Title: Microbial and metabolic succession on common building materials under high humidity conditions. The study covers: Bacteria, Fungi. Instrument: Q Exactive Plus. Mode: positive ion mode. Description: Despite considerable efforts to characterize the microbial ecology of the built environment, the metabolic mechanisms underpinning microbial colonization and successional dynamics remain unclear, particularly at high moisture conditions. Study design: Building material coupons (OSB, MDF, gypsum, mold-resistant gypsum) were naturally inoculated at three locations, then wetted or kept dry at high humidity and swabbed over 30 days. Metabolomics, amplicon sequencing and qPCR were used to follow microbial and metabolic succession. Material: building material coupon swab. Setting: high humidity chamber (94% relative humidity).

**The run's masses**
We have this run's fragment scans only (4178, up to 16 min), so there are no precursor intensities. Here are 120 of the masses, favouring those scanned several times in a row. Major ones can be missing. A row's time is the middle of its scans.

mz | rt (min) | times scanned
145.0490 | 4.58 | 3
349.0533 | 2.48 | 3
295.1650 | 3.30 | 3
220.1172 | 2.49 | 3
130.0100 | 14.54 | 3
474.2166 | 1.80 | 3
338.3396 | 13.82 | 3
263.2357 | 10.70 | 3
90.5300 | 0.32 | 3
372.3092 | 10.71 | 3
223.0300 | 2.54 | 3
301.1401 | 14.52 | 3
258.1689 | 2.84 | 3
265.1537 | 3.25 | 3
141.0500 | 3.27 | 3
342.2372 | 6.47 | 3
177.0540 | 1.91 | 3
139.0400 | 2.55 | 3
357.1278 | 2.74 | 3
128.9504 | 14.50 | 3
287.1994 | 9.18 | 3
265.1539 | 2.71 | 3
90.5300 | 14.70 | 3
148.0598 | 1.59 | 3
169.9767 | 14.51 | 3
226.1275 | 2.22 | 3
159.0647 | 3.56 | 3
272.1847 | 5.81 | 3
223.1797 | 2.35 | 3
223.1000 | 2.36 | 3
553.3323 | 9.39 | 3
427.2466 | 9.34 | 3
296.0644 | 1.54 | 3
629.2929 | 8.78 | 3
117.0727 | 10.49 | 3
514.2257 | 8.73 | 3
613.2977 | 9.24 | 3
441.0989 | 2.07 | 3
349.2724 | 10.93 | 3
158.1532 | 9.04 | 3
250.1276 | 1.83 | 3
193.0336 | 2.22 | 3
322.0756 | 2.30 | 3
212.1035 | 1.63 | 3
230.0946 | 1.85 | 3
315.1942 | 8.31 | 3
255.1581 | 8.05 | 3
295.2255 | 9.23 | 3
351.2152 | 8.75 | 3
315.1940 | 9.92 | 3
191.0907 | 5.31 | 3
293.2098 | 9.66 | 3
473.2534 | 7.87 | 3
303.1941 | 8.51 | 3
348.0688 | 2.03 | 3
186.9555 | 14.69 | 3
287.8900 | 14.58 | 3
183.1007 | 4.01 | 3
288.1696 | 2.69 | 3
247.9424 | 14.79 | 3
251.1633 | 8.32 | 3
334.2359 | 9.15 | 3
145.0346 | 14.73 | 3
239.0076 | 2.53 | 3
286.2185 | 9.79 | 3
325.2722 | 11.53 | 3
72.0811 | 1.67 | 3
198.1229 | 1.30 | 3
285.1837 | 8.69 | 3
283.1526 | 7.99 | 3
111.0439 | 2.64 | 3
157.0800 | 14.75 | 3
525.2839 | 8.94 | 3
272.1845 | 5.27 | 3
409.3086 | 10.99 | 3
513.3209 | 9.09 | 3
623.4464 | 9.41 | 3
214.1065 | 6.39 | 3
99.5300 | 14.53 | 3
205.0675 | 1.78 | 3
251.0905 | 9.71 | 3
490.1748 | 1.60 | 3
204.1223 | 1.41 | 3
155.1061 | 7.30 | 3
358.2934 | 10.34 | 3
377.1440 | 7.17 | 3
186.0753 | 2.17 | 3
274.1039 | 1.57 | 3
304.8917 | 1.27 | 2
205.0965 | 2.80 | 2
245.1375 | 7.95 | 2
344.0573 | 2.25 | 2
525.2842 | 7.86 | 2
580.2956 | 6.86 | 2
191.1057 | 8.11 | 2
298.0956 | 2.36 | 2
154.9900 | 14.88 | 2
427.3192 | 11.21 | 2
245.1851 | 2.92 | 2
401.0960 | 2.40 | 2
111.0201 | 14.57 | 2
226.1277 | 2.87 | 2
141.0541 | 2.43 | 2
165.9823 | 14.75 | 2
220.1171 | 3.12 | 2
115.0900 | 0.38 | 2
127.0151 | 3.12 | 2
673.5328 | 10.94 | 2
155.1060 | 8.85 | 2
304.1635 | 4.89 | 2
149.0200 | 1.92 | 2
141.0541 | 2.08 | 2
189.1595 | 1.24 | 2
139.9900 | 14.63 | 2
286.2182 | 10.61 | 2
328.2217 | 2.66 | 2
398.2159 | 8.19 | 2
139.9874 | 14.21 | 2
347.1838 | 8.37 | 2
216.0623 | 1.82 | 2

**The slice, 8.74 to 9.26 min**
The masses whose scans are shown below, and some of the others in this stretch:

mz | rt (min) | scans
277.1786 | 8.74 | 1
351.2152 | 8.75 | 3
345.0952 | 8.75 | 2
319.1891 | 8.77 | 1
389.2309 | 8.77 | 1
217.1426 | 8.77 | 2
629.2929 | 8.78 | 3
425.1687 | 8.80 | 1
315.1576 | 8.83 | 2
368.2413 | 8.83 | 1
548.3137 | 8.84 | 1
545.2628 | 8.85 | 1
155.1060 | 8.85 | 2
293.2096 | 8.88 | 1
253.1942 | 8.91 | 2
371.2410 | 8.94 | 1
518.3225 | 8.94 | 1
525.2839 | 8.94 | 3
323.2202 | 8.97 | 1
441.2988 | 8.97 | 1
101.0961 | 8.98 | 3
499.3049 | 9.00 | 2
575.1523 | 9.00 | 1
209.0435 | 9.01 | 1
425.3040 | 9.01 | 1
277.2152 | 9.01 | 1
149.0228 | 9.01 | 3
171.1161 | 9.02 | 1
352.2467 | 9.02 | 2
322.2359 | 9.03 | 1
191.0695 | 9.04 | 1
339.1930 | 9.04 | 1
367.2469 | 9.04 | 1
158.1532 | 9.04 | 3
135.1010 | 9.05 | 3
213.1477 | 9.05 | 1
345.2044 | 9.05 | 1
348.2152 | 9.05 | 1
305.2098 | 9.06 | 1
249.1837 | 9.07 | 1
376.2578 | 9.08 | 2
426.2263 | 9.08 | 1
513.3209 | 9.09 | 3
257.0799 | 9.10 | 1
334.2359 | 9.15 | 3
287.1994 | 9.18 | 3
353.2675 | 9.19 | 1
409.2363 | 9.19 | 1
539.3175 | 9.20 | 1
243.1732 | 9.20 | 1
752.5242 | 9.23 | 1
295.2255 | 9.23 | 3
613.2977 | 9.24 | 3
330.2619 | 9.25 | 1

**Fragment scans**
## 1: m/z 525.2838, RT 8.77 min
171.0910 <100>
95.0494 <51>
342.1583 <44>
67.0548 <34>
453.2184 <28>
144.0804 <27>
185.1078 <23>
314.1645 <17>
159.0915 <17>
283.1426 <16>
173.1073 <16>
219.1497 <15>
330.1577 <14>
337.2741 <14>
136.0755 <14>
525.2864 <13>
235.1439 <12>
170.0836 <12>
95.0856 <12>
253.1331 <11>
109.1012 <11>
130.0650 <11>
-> Best ion formula, uncertain: C32H37N4O3+. Confidence 0.72.
Assigned peaks:
  525.2864: C32H37N4O3+ precursor
  453.2184: C29H29N2O3+ loss of C3H8N2
  342.1583: C22H20N3O+
  314.1645: C21H20N3+
  283.1426: C17H19N2O2+
  253.1331: C16H17N2O+
  235.1439: C13H19N2O2+
  219.1497: C13H19N2O+
  185.1078: C12H13N2+
  173.1073: C11H13N2+
  171.0910: C11H11N2+
  170.0836: C11H10N2+•
  159.0915: C10H11N2+
  144.0804: C10H10N+
  136.0755: C8H10NO+
  130.0650: C9H8N+
  109.1012: C8H13+
  95.0856: C7H11+
  95.0494: C6H7O+
  67.0548: C5H7+

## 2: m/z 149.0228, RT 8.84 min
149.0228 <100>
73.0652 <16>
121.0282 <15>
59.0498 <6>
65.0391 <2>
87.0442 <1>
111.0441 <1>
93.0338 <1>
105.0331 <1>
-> Composition C8H5O3+; not identified further.

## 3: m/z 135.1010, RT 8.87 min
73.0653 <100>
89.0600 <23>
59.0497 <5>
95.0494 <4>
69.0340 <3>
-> Likely 2-(2-Ethoxyethoxy)ethanol, CCOCCOCCO (C6H14O3, [M+H]+). Confidence 0.80. Class: Organooxygen compounds.
Candidates for C6H14O3 [M+H]+, with the chance of each:
  2-(2-Ethoxyethoxy)ethanol, CCOCCOCCO, p=80%
  none of these, p=20%
Assigned peaks:
  89.0600: C4H9O2+ loss of C2H6O
  73.0653: C4H9O+ (*CCOCC)
  59.0497: C3H7O+ loss of C3H8O2

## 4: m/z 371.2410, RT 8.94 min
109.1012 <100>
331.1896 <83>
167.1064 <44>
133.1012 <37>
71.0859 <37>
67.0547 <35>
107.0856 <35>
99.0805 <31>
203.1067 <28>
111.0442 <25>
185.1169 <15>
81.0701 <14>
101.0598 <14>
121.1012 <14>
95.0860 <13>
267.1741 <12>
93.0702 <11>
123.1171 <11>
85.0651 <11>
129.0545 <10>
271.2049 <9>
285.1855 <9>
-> Best ion formula, uncertain: C20H35O6+. Confidence 0.61.
Assigned peaks:
  285.1855: C19H25O2+
  271.2049: C19H27O+
  267.1741: C19H23O+
  203.1067: C13H15O2+
  185.1169: C10H17O3+
  167.1064: C10H15O2+
  133.1012: C10H13+
  129.0545: C6H9O3+
  123.1171: C9H15+
  121.1012: C9H13+
  111.0442: C6H7O2+
  109.1012: C8H13+
  107.0856: C8H11+
  101.0598: C5H9O2+
  99.0805: C6H11O+
  95.0860: C7H11+
  93.0702: C7H9+
  85.0651: C5H9O+
  81.0701: C6H9+
  71.0859: C5H11+
  67.0547: C5H7+

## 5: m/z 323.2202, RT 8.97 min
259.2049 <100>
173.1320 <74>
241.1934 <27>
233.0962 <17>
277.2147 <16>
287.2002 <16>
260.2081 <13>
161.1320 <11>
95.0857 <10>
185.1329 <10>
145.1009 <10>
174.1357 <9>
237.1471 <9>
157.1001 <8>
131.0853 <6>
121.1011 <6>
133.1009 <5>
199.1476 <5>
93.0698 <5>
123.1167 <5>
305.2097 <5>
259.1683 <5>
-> Ion C19H31O4+, likely [M+H]+ of C19H30O4; structure open. Confidence 0.80.
Assigned peaks:
  305.2097: C19H29O3+ loss of H2O
  287.2002: C19H27O2+ loss of 2 H2O
  277.2147: C18H29O2+ loss of CH2O2
  259.2049: C18H27O+ loss of CH2O2 + H2O
  259.1683: C17H23O2+
  173.1320: C13H17+
  161.1320: C12H17+
  157.1001: C12H13+
  145.1009: C11H13+
  133.1009: C10H13+
  131.0853: C10H11+
  123.1167: C9H15+
  121.1011: C9H13+
  95.0857: C7H11+
  93.0698: C7H9+

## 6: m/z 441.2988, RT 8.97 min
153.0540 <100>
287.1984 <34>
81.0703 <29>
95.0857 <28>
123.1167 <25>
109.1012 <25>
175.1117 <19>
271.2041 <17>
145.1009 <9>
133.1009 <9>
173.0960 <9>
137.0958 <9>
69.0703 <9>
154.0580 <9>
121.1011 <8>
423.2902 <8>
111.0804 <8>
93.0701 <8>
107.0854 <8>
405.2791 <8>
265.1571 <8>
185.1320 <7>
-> Best ion formula, uncertain: C28H41O4+. Confidence 0.84.
Candidates for C28H40O4 [M+H]+, with the chance of each:
  C=C1CCC2C3(C)CC(C=C(C)C)OCC3CCC2(C)C1Cc1c(O)c(C)c(C)oc1=O, p=21%
  Higginsianin A, C=C1CCC2C(C)(CCC3(C)OC(C=C(C)C)CC23C)C1Cc1c(O)c(C)c(C)oc1=O, p=6%
  none of these, p=73%
Assigned peaks:
  423.2902: C28H39O3+ loss of H2O
  405.2791: C28H37O2+ loss of 2 H2O
  271.2041: C19H27O+
  185.1320: C14H17+
  175.1117: C12H15O+
  173.0960: C12H13O+
  153.0540: C8H9O3+
  145.1009: C11H13+
  137.0958: C9H13O+
  133.1009: C10H13+
  123.1167: C9H15+
  121.1011: C9H13+
  111.0804: C7H11O+
  109.1012: C8H13+
  107.0854: C8H11+
  95.0857: C7H11+
  93.0701: C7H9+
  81.0703: C6H9+
  69.0703: C5H9+

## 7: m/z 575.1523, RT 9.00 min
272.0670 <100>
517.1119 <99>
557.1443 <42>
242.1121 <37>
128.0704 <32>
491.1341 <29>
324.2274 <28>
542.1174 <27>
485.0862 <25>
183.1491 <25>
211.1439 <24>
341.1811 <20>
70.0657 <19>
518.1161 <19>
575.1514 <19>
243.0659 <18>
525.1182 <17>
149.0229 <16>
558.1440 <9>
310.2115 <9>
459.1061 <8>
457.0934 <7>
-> Losses from the precursor: H2O to 557.1443. Low-mass fragments fit 128.0704 C6H10NO2+, 70.0657 C4H8N+. Commonly read as 70.0657 (proline immonium), though other structures fit.

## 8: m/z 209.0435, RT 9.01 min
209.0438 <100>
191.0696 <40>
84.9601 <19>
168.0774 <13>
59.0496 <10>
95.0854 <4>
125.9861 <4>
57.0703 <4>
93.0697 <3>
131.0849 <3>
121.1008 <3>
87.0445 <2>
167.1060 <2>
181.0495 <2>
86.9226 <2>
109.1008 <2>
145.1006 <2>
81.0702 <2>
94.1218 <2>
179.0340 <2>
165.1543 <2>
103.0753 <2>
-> Low-mass fragments fit 87.0445 C4H7O2+, 81.0702 C6H9+, 59.0496 C3H7O+, 57.0703 C4H9+.

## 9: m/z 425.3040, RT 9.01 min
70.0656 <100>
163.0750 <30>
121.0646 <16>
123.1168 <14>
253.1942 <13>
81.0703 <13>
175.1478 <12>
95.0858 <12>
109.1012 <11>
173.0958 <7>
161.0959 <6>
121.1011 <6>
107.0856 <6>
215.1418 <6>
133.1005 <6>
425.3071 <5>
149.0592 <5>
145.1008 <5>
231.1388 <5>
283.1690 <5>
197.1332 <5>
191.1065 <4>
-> Low-mass fragments fit 133.1005 C10H13+, 123.1168 C9H15+, 121.1011 C9H13+, 121.0646 C8H9O+, 109.1012 C8H13+, 107.0856 C8H11+, 95.0858 C7H11+, 81.0703 C6H9+, 70.0656 C4H8N+. Commonly read as 70.0656 (proline immonium), though other structures fit.

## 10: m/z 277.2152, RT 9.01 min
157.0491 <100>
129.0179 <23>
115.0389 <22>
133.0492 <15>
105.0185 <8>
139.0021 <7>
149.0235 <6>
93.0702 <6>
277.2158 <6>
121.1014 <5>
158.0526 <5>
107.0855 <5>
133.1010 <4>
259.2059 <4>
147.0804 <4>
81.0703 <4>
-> Composition C18H29O2+; not identified further. This ion alone may not settle the call. Much of the strong signal is not assigned to this ion.

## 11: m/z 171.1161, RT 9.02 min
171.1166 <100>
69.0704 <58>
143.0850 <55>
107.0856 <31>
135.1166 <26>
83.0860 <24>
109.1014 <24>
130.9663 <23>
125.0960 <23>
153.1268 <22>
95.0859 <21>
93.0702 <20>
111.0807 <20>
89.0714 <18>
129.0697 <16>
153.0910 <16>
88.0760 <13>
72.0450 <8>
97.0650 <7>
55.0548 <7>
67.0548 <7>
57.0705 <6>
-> Best ion formula, uncertain: C13H15+. Possibly formed in the source. Confidence 0.82.
Assigned peaks:
  171.1166: C13H15+ precursor
  143.0850: C11H11+ loss of C2H4
  129.0697: C10H9+ loss of C3H6
  107.0856: C8H11+ loss of C5H4
  95.0859: C7H11+ loss of C6H4
  93.0702: C7H9+ loss of C6H6
  83.0860: C6H11+ loss of C7H4
  69.0704: C5H9+
  67.0548: C5H7+
  57.0705: C4H9+
  55.0548: C4H7+

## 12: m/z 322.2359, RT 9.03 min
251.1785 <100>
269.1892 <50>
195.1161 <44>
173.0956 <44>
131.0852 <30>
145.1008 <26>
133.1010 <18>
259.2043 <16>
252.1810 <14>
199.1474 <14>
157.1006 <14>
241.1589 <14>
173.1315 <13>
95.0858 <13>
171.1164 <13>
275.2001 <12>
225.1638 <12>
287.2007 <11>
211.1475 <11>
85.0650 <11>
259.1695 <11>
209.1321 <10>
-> Ion C19H32NO3+, likely [M+NH4]+ of C19H28O3; structure open. Confidence 0.79.
Candidates for C19H28O3 [M+NH4]+, with the chance of each:
  7a hydroxy dhea, CC12CCC3C(C(O)C=C4CC(O)CCC43C)C1CCC2=O, p=35%
  CC12CCC3C(CC=C4C(O)CCCC43CO)C1CCC2=O, p=6%
  CC12CCC3C(CC(O)C4=CCCCC43CO)C1CCC2=O, p=5%
  CC12CC(O)C3C(CC=C4CC(O)CCC43C)C1CCC2=O, p=4%
  none of these, p=50%
Assigned peaks:
  287.2007: C19H27O2+ loss of H2O + NH3
  275.2001: C18H27O2+ loss of CH5NO
  269.1892: C19H25O+ loss of 2 H2O + NH3
  259.2043: C18H27O+ loss of CH5NO2
  259.1695: C17H23O2+
  251.1785: C19H23+
  241.1589: C17H21O+
  225.1638: C17H21+
  211.1475: C16H19+
  209.1321: C16H17+
  173.1315: C13H17+
  173.0956: C12H13O+
  171.1164: C13H15+
  157.1006: C12H13+
  145.1008: C11H13+
  133.1010: C10H13+
  131.0852: C10H11+
  95.0858: C7H11+
  85.0650: C5H9O+

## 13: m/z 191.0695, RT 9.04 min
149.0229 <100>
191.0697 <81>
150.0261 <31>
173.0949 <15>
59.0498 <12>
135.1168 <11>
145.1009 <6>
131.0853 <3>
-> Best ion formula, uncertain: C11H11O3+. Confidence 0.64.
Assigned peaks:
  191.0697: C11H11O3+ precursor
  149.0229: C8H5O3+ loss of C3H6
  59.0498: C3H7O+

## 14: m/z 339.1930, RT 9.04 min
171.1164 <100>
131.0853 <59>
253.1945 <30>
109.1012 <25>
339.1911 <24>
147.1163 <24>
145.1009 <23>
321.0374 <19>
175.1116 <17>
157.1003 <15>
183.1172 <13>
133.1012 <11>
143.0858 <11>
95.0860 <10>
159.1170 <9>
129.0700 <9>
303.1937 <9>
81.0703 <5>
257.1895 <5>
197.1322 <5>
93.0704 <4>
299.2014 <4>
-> Best ion formula, uncertain: C22H27O3+. The call may need more than this one scan. Confidence 0.52.
Assigned peaks:
  339.1911: C22H27O3+ precursor
  257.1895: C18H25O+ loss of C4H2O2
  253.1945: C19H25+ loss of C3H2O3
  197.1322: C15H17+
  183.1172: C14H15+
  175.1116: C12H15O+
  171.1164: C13H15+
  159.1170: C12H15+
  157.1003: C12H13+
  147.1163: C11H15+
  145.1009: C11H13+
  143.0858: C11H11+
  133.1012: C10H13+
  131.0853: C10H11+
  129.0700: C10H9+
  109.1012: C8H13+
  95.0860: C7H11+
  93.0704: C7H9+
  81.0703: C6H9+

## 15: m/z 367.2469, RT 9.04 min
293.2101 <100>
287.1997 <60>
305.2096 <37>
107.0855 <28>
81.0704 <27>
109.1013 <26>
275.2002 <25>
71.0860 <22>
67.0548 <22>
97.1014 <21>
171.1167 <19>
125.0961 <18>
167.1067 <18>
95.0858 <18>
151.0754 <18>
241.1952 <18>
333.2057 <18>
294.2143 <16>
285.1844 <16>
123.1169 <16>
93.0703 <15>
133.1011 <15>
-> Best ion formula, uncertain: C21H35O5+. This scan alone may not settle the call. Confidence 0.73.
Assigned peaks:
  333.2057: C20H29O4+
  305.2096: C19H29O3+ loss of C2H6O2
  293.2101: C18H29O3+ loss of C3H6O2
  287.1997: C19H27O2+
  285.1844: C19H25O2+
  275.2002: C18H27O2+ loss of C3H8O3
  241.1952: C18H25+
  171.1167: C13H15+
  167.1067: C10H15O2+
  151.0754: C9H11O2+
  133.1011: C10H13+
  125.0961: C8H13O+
  123.1169: C9H15+
  109.1013: C8H13+
  107.0855: C8H11+
  97.1014: C7H13+
  95.0858: C7H11+
  93.0703: C7H9+
  81.0704: C6H9+
  71.0860: C5H11+
  67.0548: C5H7+

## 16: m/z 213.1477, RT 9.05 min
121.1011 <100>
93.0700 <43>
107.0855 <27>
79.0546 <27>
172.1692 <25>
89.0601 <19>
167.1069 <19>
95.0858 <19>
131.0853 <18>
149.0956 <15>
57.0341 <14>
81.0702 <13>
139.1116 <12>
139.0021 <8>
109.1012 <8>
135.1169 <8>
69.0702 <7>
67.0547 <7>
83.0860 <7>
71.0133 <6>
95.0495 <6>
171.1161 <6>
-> Composition C12H21O3+; not identified further. Confidence 1.00.
Assigned peaks:
  167.1069: C10H15O2+ loss of C2H6O
  149.0956: C10H13O+
  139.1116: C9H15O+ loss of C3H6O2
  135.1169: C10H15+ loss of C2H6O3
  131.0853: C10H11+
  121.1011: C9H13+ loss of C3H8O3
  109.1012: C8H13+
  107.0855: C8H11+
  95.0858: C7H11+
  95.0495: C6H7O+
  93.0700: C7H9+
  83.0860: C6H11+
  81.0702: C6H9+
  79.0546: C6H7+
  71.0133: C3H3O2+
  69.0702: C5H9+
  67.0547: C5H7+
  57.0341: C3H5O+

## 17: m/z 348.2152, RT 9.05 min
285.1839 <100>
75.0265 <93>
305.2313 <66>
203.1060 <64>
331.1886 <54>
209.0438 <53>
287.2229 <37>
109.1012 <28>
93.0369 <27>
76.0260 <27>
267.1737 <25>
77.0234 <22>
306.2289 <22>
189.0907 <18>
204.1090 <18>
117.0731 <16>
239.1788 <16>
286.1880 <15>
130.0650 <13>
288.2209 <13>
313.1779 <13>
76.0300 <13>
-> Composition C20H30NO4+; not identified further.

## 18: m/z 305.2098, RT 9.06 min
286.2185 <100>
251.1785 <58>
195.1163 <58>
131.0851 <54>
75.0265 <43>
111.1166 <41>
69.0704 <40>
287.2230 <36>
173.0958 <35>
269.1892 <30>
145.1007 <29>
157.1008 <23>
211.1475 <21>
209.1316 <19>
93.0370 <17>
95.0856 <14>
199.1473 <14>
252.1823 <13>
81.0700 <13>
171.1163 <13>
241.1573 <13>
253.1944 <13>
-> Appears at about the same time as scan 12, and the two masses fit one molecule, C19H28O3, as [M+NH4]+ there and [M+H]+ here. That would make the ion C19H29O3+.
Assigned peaks:
  269.1892: C19H25O+ loss of 2 H2O
  251.1785: C19H23+ loss of 3 H2O
  241.1573: C17H21O+
  211.1475: C16H19+
  209.1316: C16H17+
  199.1473: C15H19+
  173.0958: C12H13O+
  171.1163: C13H15+
  157.1008: C12H13+
  145.1007: C11H13+
  131.0851: C10H11+
  111.1166: C8H15+
  95.0856: C7H11+
  81.0700: C6H9+
  69.0704: C5H9+

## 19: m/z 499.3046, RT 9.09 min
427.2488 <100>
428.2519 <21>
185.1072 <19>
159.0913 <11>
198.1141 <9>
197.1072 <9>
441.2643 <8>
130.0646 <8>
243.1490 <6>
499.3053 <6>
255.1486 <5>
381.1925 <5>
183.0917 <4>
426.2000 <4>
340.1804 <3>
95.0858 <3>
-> Low-mass fragments fit 159.0913 C10H11N2+, 130.0646 C9H8N+.

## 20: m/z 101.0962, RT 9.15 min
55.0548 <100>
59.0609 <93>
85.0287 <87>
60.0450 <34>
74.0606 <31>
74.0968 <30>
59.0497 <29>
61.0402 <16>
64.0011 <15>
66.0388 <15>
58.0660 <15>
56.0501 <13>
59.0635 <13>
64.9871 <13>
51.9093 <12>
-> Best ion formula, uncertain: C6H13O+. Much of the strong signal is not assigned to this ion.

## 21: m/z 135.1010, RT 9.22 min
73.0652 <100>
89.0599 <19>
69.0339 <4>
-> Likely 2-(2-Ethoxyethoxy)ethanol, CCOCCOCCO (C6H14O3, [M+H]+). Confidence 0.80. Class: Organooxygen compounds.
Candidates for C6H14O3 [M+H]+, with the chance of each:
  2-(2-Ethoxyethoxy)ethanol, CCOCCOCCO, p=80%
  none of these, p=20%
Assigned peaks:
  89.0599: C4H9O2+ loss of C2H6O
  73.0652: C4H9O+ (*CCOCC)

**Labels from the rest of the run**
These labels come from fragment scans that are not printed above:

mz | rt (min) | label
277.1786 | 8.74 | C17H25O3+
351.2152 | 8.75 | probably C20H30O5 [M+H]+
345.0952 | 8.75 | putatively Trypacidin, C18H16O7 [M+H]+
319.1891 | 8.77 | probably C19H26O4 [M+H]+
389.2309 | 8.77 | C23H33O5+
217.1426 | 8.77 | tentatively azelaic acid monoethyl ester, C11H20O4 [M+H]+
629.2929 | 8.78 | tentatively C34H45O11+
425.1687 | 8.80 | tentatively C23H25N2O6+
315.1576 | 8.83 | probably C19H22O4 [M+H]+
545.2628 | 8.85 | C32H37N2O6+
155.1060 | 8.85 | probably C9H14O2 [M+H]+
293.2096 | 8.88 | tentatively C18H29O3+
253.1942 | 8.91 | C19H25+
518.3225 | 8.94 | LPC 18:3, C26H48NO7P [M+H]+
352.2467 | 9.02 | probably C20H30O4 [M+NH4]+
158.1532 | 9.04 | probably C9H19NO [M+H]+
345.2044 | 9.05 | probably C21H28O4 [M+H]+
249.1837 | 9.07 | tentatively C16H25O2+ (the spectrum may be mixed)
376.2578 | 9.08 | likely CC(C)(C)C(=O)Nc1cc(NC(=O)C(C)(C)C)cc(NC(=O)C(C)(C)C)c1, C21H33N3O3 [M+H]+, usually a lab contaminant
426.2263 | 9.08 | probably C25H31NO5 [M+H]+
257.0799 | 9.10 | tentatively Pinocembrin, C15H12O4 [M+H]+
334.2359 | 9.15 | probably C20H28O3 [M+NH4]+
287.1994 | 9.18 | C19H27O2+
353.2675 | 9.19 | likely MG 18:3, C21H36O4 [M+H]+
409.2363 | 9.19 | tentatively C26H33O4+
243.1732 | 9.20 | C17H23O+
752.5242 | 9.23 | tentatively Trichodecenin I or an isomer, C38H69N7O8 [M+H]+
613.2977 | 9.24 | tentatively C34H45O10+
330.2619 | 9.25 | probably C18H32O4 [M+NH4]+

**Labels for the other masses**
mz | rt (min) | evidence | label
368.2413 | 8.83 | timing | probably [M+NH4]+ of the molecule that gives 351.2152 (C20H30O5)
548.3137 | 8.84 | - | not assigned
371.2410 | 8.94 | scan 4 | tentatively C20H35O6+
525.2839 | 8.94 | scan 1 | tentatively C32H37N4O3+
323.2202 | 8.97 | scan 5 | probably C19H30O4 [M+H]+
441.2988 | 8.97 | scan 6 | tentatively C28H41O4+
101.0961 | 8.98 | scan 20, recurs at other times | tentatively C6H13O+ (the spectrum may be mixed) (perhaps background, or a peak's tail)
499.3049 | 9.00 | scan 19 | not assigned
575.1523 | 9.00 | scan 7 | not assigned
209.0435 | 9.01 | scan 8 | not assigned
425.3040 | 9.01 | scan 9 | not assigned
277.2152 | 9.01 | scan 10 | probably C18H29O2+ (the spectrum may be mixed)
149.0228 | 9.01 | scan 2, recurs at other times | probably C8H5O3+ (perhaps background, or a peak's tail)
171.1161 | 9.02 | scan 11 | tentatively C13H15+
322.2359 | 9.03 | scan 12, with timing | probably [M+NH4]+ of the molecule that gives 305.2098 (C19H28O3)
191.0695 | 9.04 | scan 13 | tentatively C11H11O3+
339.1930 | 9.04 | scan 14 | tentatively C22H27O3+
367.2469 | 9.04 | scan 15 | tentatively C21H35O5+
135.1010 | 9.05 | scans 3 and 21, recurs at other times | likely 2-(2-Ethoxyethoxy)ethanol, C6H14O3 [M+H]+, usually a lab contaminant (perhaps background, or a peak's tail)
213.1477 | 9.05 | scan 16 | C12H21O3+
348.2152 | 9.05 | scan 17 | probably C20H30NO4+
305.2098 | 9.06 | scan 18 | probably C19H28O3 [M+H]+
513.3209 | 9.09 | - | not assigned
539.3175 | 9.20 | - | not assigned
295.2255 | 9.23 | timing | probably [M+H-H2O]+ of the molecule that gives 330.2619 (C18H32O4)

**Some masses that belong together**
- At 8.75 min, 2 masses probably come from one molecule, C20H30O5: 351.2152 [M+H]+ and 368.2413 [M+NH4]+.
- At 9.06 min, 2 masses probably come from one molecule, C19H28O3: 305.2098 [M+H]+ and 322.2359 [M+NH4]+.
- At 9.25 min, 2 masses probably come from one molecule, C18H32O4: 330.2619 [M+NH4]+ and 295.2255 [M+H-H2O]+.